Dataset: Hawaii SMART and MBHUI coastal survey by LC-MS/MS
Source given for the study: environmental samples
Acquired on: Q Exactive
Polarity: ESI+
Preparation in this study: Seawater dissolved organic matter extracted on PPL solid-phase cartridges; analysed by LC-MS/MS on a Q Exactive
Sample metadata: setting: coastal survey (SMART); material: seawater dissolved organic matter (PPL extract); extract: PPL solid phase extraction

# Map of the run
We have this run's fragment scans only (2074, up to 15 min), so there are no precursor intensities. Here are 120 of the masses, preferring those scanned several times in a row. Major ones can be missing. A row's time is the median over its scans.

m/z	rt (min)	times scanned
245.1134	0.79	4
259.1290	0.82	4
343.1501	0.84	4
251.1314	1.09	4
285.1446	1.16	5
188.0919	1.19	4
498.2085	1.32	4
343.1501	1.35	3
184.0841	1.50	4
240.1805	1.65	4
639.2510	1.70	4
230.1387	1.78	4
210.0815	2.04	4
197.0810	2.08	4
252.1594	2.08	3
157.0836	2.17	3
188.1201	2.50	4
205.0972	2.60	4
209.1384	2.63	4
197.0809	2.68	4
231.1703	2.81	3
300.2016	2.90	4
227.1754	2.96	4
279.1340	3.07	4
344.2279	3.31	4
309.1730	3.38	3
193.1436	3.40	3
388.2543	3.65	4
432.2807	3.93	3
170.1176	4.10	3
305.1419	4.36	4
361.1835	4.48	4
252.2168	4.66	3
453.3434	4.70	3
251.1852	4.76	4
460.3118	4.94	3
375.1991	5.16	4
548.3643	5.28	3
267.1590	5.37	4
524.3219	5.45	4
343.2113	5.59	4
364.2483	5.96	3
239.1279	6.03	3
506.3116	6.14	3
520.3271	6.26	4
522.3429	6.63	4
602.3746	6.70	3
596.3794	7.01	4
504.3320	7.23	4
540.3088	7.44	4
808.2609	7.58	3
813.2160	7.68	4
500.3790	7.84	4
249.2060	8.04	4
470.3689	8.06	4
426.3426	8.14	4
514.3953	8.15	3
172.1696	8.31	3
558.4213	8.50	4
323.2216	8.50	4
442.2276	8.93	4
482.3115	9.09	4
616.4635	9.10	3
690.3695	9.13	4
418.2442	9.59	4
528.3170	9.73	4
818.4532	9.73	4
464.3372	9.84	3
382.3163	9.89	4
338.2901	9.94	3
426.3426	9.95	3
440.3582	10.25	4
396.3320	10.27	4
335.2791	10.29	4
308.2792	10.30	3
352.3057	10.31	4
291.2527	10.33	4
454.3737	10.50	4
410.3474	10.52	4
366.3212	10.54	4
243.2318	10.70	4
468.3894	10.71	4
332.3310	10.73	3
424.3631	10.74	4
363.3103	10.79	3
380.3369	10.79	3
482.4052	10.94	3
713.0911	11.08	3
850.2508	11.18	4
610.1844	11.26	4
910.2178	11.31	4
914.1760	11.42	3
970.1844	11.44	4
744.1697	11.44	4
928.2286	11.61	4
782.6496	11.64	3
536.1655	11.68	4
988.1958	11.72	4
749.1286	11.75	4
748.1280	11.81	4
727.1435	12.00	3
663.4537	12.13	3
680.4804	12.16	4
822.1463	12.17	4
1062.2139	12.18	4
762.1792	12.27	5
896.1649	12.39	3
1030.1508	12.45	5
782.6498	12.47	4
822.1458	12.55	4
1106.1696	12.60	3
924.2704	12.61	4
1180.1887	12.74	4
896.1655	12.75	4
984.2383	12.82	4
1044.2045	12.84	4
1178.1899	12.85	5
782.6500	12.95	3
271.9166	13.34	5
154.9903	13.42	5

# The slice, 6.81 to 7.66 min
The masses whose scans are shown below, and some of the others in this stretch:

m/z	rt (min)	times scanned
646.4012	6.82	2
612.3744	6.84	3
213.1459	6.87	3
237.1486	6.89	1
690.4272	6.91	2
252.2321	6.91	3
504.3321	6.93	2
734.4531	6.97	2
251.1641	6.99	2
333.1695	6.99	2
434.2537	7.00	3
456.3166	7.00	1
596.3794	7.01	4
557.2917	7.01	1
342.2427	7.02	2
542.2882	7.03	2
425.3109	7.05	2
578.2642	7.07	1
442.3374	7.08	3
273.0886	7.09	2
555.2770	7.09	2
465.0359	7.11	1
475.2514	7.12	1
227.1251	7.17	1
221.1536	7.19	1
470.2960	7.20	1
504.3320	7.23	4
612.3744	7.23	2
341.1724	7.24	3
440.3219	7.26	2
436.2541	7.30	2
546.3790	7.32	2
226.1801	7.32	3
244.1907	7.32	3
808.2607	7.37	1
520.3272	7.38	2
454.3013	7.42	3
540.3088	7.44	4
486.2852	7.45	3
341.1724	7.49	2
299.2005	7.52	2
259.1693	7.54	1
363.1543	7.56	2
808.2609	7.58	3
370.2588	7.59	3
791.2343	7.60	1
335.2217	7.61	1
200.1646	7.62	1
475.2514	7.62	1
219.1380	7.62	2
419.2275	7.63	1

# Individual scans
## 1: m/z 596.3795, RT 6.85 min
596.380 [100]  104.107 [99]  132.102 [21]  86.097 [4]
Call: Level 4: C32H54NO9+.
Assigned peaks:
m/z 86.097 C5H12N+
m/z 104.107 C5H14NO+
m/z 132.102 C6H14NO2+
m/z 596.380 C32H54NO9+ (precursor)

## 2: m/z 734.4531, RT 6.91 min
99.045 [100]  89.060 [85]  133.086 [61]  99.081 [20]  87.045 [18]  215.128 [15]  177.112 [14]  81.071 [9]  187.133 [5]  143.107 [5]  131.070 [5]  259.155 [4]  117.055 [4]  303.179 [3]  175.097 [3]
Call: Ion C33H68NO16+, likely [M+NH4]+ of C33H64O16; structure open.
Assigned peaks:
m/z 81.071 C6H9+
m/z 87.045 C4H7O2+
m/z 89.060 C4H9O2+
m/z 99.045 C5H7O2+
m/z 99.081 C6H11O+
m/z 117.055 C5H9O3+
m/z 131.070 C6H11O3+
m/z 133.086 C6H13O3+
m/z 143.107 C8H15O2+
m/z 177.112 C8H17O4+
m/z 187.133 C10H19O3+
m/z 215.128 C11H19O4+
m/z 259.155 C13H23O5+

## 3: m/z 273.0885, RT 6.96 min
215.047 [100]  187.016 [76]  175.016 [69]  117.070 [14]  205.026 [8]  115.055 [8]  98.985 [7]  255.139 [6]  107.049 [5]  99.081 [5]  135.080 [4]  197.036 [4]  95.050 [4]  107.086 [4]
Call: Tentative composition C12H18O5P+.
Assigned peaks:
m/z 98.985 H4O4P+
m/z 99.081 C6H11O+
m/z 107.049 C7H7O+
m/z 115.055 C9H7+
m/z 117.070 C9H9+
m/z 135.080 C9H11O+
m/z 175.016 C6H8O4P+ (loss of C6H10O)
m/z 187.016 C7H8O4P+ (loss of C5H10O)
m/z 197.036 C9H10O3P+ (loss of C3H8O2)
m/z 205.026 C7H10O5P+ (loss of C5H8)
m/z 215.047 C9H12O4P+ (loss of C3H6O)

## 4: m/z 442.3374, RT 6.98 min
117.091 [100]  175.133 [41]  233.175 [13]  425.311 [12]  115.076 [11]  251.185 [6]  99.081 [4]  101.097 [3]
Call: [M+NH4]+ of C21H44O8, probably PPG (7), CC(O)COC(C)COC(C)COC(C)COC(C)COC(C)COC(C)CO.
Structure candidates for C21H44O8 [M+NH4]+, most likely first:
PPG (7), CC(O)COC(C)COC(C)COC(C)COC(C)COC(C)COC(C)CO 0.76
CC(O)COCC(C)OCC(C)OCC(C)OCC(C)OCC(C)OCC(C)O 0.04
none of these 0.20
Assigned peaks:
m/z 99.081 C6H11O+
m/z 115.076 C6H11O2+
m/z 117.091 C6H13O2+
m/z 175.133 C9H19O3+
m/z 233.175 C12H25O4+
m/z 251.185 C12H27O5+
m/z 425.311 C21H45O8+ (loss of NH3)

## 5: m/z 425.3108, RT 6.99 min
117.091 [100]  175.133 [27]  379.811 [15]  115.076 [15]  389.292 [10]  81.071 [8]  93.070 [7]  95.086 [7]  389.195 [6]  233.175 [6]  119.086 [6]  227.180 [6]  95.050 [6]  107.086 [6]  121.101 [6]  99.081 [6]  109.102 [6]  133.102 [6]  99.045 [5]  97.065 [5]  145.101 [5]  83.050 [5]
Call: Comes out with scan 4, and the two masses fit one molecule, C21H44O8, as [M+NH4]+ there and [M+H]+ here. [M+H]+ of C21H44O8; probably PPG (7), CC(O)COC(C)COC(C)COC(C)COC(C)COC(C)COC(C)CO or a near isomer. Class: Organooxygen compounds.
Structure candidates for C21H44O8 [M+H]+, most likely first:
PPG (7), CC(O)COC(C)COC(C)COC(C)COC(C)COC(C)COC(C)CO 0.29
CC(O)COCC(C)OCC(C)OCC(C)OCC(C)OCC(C)OCC(C)O 0.05
OCCCOCCCOCCCOCCCOCCCOCCCOCCCO 0.04
none of these 0.62
Assigned peaks:
m/z 81.071 C6H9+
m/z 83.050 C5H7O+
m/z 93.070 C7H9+
m/z 95.050 C6H7O+
m/z 95.086 C7H11+
m/z 97.065 C6H9O+
m/z 99.045 C5H7O2+
m/z 99.081 C6H11O+
m/z 107.086 C8H11+
m/z 109.102 C8H13+
m/z 115.076 C6H11O2+
m/z 117.091 C6H13O2+
m/z 119.086 C9H11+
m/z 121.101 C9H13+
m/z 133.102 C10H13+
m/z 145.101 C11H13+
m/z 175.133 C9H19O3+
m/z 227.180 C17H23+
m/z 233.175 C12H25O4+

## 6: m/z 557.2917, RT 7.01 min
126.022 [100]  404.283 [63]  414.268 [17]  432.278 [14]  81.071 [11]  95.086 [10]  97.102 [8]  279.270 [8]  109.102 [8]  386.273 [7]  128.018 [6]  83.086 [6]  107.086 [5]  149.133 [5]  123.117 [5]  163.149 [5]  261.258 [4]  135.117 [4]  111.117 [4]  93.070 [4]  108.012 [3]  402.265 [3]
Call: Ion C24H49N2O8S2+, likely [M+H]+ of C24H48N2O8S2; structure open.
Structure candidates for C24H48N2O8S2 [M+H]+, most likely first:
O=C(CCCCCCCCCCCCCCCCCCC(=O)NCCS(=O)(=O)O)NCCS(=O)(=O)O (in silico) 0.10
none of these 0.90
Assigned peaks:
m/z 81.071 C6H9+
m/z 83.086 C6H11+
m/z 95.086 C7H11+
m/z 97.102 C7H13+
m/z 107.086 C8H11+
m/z 109.102 C8H13+
m/z 123.117 C9H15+
m/z 126.022 C2H8NO3S+
m/z 149.133 C11H17+
m/z 163.149 C12H19+
m/z 261.258 C19H33+
m/z 279.270 C19H35O+
m/z 386.273 C21H40NO3S+
m/z 404.283 C21H42NO4S+
m/z 414.268 C22H40NO4S+
m/z 432.278 C22H42NO5S+

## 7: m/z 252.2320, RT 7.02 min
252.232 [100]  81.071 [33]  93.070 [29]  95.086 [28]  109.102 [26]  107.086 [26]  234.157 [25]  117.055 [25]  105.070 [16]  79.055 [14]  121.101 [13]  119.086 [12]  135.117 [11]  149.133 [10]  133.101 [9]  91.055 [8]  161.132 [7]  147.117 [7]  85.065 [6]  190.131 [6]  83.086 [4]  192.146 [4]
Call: Ion C16H30NO+, likely [M+H]+ of C16H29NO; structure open.
Assigned peaks:
m/z 79.055 C6H7+
m/z 81.071 C6H9+
m/z 83.086 C6H11+
m/z 85.065 C5H9O+
m/z 91.055 C7H7+
m/z 93.070 C7H9+
m/z 95.086 C7H11+
m/z 105.070 C8H9+
m/z 107.086 C8H11+
m/z 109.102 C8H13+
m/z 119.086 C9H11+
m/z 121.101 C9H13+
m/z 133.101 C10H13+
m/z 135.117 C10H15+
m/z 149.133 C11H17+
m/z 252.232 C16H30NO+ (precursor)

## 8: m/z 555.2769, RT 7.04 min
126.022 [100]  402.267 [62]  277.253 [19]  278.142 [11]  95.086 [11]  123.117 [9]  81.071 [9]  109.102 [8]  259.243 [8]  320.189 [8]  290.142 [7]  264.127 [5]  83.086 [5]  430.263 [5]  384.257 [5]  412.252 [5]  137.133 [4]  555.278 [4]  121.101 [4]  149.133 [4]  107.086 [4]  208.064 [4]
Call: Ion C24H47N2O8S2+, likely [M+H]+ of C24H46N2O8S2; structure open.
Assigned peaks:
m/z 81.071 C6H9+
m/z 83.086 C6H11+
m/z 95.086 C7H11+
m/z 109.102 C8H13+
m/z 123.117 C9H15+
m/z 126.022 C2H8NO3S+
m/z 137.133 C10H17+
m/z 259.243 C19H31+
m/z 264.127 C11H22NO4S+
m/z 277.253 C19H33O+
m/z 278.142 C12H24NO4S+
m/z 320.189 C15H30NO4S+
m/z 384.257 C21H38NO3S+
m/z 402.267 C21H40NO4S+
m/z 412.252 C22H38NO4S+
m/z 430.263 C22H40NO5S+
m/z 555.278 C24H47N2O8S2+ (precursor)

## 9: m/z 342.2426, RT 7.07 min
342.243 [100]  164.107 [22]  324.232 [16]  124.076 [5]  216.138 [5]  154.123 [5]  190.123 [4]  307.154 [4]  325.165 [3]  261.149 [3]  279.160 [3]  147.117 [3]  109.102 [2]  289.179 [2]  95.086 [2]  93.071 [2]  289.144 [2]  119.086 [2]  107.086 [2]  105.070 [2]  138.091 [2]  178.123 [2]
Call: Composition C22H32NO2+; not identified further.
Assigned peaks:
m/z 93.071 C7H9+
m/z 95.086 C7H11+
m/z 105.070 C8H9+
m/z 107.086 C8H11+
m/z 109.102 C8H13+
m/z 119.086 C9H11+
m/z 124.076 C7H10NO+
m/z 138.091 C8H12NO+
m/z 147.117 C11H15+
m/z 154.123 C9H16NO+
m/z 164.107 C10H14NO+
m/z 178.123 C11H16NO+
m/z 190.123 C12H16NO+
m/z 216.138 C14H18NO+
m/z 324.232 C22H30NO+ (loss of H2O)
m/z 342.243 C22H32NO2+ (precursor)

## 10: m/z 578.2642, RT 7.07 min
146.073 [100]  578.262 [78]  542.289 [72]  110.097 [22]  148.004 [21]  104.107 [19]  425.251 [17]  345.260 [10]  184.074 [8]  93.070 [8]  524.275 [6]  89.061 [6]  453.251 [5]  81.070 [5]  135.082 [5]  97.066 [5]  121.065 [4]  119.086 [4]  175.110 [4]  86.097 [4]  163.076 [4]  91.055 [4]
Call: Losses from the precursor: HCl to 542.289. Fragments with one fitting formula: 110.097 C7H12N+, 104.107 C5H14NO+, 93.070 C7H9+.

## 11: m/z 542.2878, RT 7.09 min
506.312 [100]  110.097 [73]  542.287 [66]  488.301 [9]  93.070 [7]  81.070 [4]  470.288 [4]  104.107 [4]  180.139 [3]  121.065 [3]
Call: Composition C29H45KNO6+; not identified further. Another ion of the same compound would help confirm this.

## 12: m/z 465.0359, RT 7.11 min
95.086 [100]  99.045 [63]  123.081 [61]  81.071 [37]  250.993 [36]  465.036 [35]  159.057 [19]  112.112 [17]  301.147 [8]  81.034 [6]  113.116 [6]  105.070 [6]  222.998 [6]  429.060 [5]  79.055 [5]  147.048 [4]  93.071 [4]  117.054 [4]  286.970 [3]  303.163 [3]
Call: Fragments with one fitting formula: 123.081 C8H11O+, 112.112 C7H14N+, 105.070 C8H9+, 99.045 C5H7O2+, 95.086 C7H11+, 81.071 C6H9+, 81.034 C5H5O+.

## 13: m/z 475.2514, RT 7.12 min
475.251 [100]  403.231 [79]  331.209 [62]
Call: Ion C21H40NaO10+, likely [M+Na]+ of C21H40O10; structure open.
Assigned peaks:
m/z 331.209 C15H32NaO6+
m/z 403.231 C18H36NaO8+ (loss of C3H4O2)
m/z 475.251 C21H40NaO10+ (precursor)

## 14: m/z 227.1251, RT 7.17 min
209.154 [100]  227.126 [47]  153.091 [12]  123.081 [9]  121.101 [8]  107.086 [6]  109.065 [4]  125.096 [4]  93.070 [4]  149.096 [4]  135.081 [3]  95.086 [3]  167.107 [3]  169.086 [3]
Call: Tentative composition C10H20NaO4+. This scan alone may not settle the call. Much of the strong signal is not assigned to this ion.

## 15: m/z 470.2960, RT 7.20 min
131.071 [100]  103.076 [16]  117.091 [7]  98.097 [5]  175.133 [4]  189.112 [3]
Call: Elutes with scan 13, and the two masses fit one molecule, C21H40O10, as [M+Na]+ there and [M+NH4]+ here. That would make the ion C21H44NO10+.
Assigned peaks:
m/z 103.076 C5H11O2+
m/z 117.091 C6H13O2+
m/z 131.071 C6H11O3+
m/z 175.133 C9H19O3+

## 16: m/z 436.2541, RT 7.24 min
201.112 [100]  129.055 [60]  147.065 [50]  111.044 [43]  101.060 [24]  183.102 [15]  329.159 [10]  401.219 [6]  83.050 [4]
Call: [M+NH4]+ of C20H34O9, probably (AA-BD)2 linear, O=C(O)CCCCC(=O)OCCCCOC(=O)CCCCC(=O)OCCCCO. Class: Hydroxy acids and derivatives.
Structure candidates for C20H34O9 [M+NH4]+, most likely first:
(AA-BD)2 linear, O=C(O)CCCCC(=O)OCCCCOC(=O)CCCCC(=O)OCCCCO 0.82
none of these 0.18
Assigned peaks:
m/z 83.050 C5H7O+
m/z 101.060 C5H9O2+ (*CCCCC(=O)O)
m/z 111.044 C6H7O2+
m/z 129.055 C6H9O3+
m/z 147.065 C6H11O4+ (*OC(=O)CCCCC(=O)O)
m/z 183.102 C10H15O3+
m/z 201.112 C10H17O4+
m/z 401.219 C20H33O8+ (loss of H2O + NH3)

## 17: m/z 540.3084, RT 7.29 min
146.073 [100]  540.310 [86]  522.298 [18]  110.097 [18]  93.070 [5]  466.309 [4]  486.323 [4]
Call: Formula C28H46NO7P ([M+H]+), rings plus double bonds: 7. No structure assigned.
Assigned peaks:
m/z 93.070 C7H9+
m/z 110.097 C7H12N+
m/z 466.309 C26H45NO4P+ (loss of C2H2O3)
m/z 522.298 C28H45NO6P+ (loss of H2O)
m/z 540.310 C28H47NO7P+ (precursor)

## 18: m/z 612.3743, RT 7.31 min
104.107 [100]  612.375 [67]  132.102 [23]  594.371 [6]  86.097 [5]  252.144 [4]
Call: Fragments with one fitting formula: 132.102 C6H14NO2+, 104.107 C5H14NO+, 86.097 C5H12N+.

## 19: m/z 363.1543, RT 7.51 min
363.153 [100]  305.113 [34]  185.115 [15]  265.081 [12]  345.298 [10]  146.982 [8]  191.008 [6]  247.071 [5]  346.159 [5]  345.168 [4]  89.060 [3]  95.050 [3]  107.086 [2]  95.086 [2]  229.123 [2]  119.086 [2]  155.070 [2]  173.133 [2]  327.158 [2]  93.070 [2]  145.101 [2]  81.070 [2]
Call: Tentative composition C14H29NaO7P+. Another ion of the same compound would help confirm this.
Assigned peaks:
m/z 81.070 C6H9+
m/z 89.060 C4H9O2+
m/z 93.070 C7H9+
m/z 95.050 C6H7O+
m/z 95.086 C7H11+
m/z 107.086 C8H11+
m/z 119.086 C9H11+
m/z 145.101 C11H13+
m/z 146.982 C2H5NaO4P+
m/z 155.070 C8H11O3+
m/z 173.133 C13H17+
m/z 185.115 C8H18NaO3+
m/z 191.008 C4H9NaO5P+
m/z 247.071 C8H17NaO5P+
m/z 265.081 C8H19NaO6P+ (loss of C6H10O)
m/z 305.113 C11H23NaO6P+ (loss of C3H6O)
m/z 327.158 C13H28O7P+ (loss of CHNa)
m/z 363.153 C14H29NaO7P+ (precursor)

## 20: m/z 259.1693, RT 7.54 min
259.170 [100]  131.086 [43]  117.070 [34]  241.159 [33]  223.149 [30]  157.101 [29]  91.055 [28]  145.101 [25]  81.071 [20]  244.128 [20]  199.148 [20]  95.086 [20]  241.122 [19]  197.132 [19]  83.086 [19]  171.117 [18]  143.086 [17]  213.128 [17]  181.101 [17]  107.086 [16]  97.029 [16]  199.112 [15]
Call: Composition C17H23O2+; not identified further.
Assigned peaks:
m/z 81.071 C6H9+
m/z 83.086 C6H11+
m/z 91.055 C7H7+
m/z 95.086 C7H11+
m/z 97.029 C5H5O2+
m/z 107.086 C8H11+
m/z 117.070 C9H9+
m/z 131.086 C10H11+
m/z 143.086 C11H11+
m/z 145.101 C11H13+
m/z 157.101 C12H13+
m/z 171.117 C13H15+ (loss of C4H8O2)
m/z 181.101 C14H13+
m/z 197.132 C15H17+ (loss of C2H6O2)
m/z 199.112 C14H15O+ (loss of C3H8O)
m/z 199.148 C15H19+ (loss of C2H4O2)
m/z 213.128 C15H17O+ (loss of C2H6O)
m/z 223.149 C17H19+ (loss of 2 H2O)
m/z 241.159 C17H21O+ (loss of H2O)
m/z 259.170 C17H23O2+ (precursor)

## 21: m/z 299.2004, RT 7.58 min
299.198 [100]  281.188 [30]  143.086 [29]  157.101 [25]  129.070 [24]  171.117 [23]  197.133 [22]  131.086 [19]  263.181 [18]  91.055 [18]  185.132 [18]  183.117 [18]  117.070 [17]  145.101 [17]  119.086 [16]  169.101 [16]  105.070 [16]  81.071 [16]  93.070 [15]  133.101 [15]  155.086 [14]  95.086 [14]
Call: Losses from the precursor: 2 H2O to 263.181. Fragments with one fitting formula: 171.117 C13H15+, 169.101 C13H13+, 157.101 C12H13+, 155.086 C12H11+, 145.101 C11H13+, 143.086 C11H11+, 133.101 C10H13+, 131.086 C10H11+, 129.070 C10H9+, 119.086 C9H11+, 117.070 C9H9+, 105.070 C8H9+, 95.086 C7H11+, 93.070 C7H9+, 91.055 C7H7+, 81.071 C6H9+.

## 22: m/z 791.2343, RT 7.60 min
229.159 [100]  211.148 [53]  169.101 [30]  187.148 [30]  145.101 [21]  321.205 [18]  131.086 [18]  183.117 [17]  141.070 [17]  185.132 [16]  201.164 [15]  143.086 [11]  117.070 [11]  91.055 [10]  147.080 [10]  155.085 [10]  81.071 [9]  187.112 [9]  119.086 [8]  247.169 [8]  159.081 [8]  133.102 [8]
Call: Fragments with one fitting formula: 169.101 C13H13+, 155.085 C12H11+, 145.101 C11H13+, 143.086 C11H11+, 141.070 C11H9+, 133.102 C10H13+, 131.086 C10H11+, 119.086 C9H11+, 117.070 C9H9+, 91.055 C7H7+, 81.071 C6H9+.

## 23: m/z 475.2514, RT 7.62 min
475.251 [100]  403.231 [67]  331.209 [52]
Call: Ion C21H40NaO10+, likely [M+Na]+ of C21H40O10; structure open. Class: Carboxylic acids and derivatives.
Assigned peaks:
m/z 331.209 C15H32NaO6+
m/z 403.231 C18H36NaO8+ (loss of C3H4O2)
m/z 475.251 C21H40NaO10+ (precursor)

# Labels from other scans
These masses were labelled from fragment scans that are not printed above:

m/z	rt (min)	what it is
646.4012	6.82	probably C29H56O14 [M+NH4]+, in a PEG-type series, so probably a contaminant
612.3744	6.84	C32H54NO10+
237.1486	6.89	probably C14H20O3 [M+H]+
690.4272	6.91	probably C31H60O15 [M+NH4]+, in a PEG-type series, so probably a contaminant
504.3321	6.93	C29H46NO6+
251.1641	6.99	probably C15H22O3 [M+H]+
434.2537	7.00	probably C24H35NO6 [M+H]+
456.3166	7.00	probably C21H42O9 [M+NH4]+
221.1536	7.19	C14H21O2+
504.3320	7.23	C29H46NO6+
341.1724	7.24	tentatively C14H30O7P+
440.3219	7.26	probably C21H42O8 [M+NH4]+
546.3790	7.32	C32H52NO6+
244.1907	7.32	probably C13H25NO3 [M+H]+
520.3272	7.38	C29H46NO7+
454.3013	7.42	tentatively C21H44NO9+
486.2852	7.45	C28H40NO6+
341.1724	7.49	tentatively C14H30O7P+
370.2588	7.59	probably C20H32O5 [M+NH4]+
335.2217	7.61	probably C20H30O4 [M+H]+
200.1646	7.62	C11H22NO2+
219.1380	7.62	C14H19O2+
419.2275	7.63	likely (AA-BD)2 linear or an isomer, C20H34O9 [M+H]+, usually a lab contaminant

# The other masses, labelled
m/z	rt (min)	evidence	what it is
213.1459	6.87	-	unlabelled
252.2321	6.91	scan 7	probably C16H29NO [M+H]+
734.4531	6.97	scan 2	probably C33H64O16 [M+NH4]+, in a PEG-type series, so probably a contaminant
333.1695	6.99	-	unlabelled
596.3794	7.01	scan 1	C32H54NO9+
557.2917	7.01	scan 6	probably C24H48N2O8S2 [M+H]+
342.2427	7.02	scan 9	C22H32NO2+
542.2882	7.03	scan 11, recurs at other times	probably C29H45KNO6+ (perhaps background, or a peak's tail)
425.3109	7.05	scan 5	likely PPG (7) or an isomer, C21H44O8 [M+H]+, usually a lab contaminant
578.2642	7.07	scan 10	unlabelled
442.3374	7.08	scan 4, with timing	probably [M+NH4]+ of the molecule that gives 425.3109 (likely PPG (7) or an isomer), usually a lab contaminant
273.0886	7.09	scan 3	tentatively C12H18O5P+
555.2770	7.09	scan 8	probably C24H46N2O8S2 [M+H]+
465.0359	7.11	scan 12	unlabelled
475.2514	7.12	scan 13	probably C21H40O10 [M+Na]+
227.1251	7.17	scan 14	tentatively C10H20NaO4+ (the spectrum may be mixed)
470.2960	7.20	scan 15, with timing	probably [M+NH4]+ of the molecule that gives 475.2514 (C21H40O10)
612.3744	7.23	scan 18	unlabelled
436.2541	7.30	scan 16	likely (AA-BD)2 linear, C20H34O9 [M+NH4]+, usually a lab contaminant
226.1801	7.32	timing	probably [M+H-H2O]+ of the molecule that gives 244.1907 (C13H25NO3)
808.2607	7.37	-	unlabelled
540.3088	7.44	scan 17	probably C28H46NO7P [M+H]+
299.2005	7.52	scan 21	unlabelled
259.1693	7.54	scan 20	C17H23O2+
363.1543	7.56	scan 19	tentatively C14H29NaO7P+
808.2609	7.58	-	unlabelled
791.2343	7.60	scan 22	unlabelled
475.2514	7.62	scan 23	probably C21H40O10 [M+Na]+

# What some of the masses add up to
- At 7.05 min, 2 masses probably come from one molecule, likely PPG (7) or an isomer (C21H44O8), usually a lab contaminant: 425.3109 [M+H]+ and 442.3374 [M+NH4]+.
- At 7.12 min, 2 masses probably come from one molecule, C21H40O10: 475.2514 [M+Na]+ and 470.2960 [M+NH4]+.
- At 7.32 min, 2 masses probably come from one molecule, C13H25NO3: 244.1907 [M+H]+ and 226.1801 [M+H-H2O]+.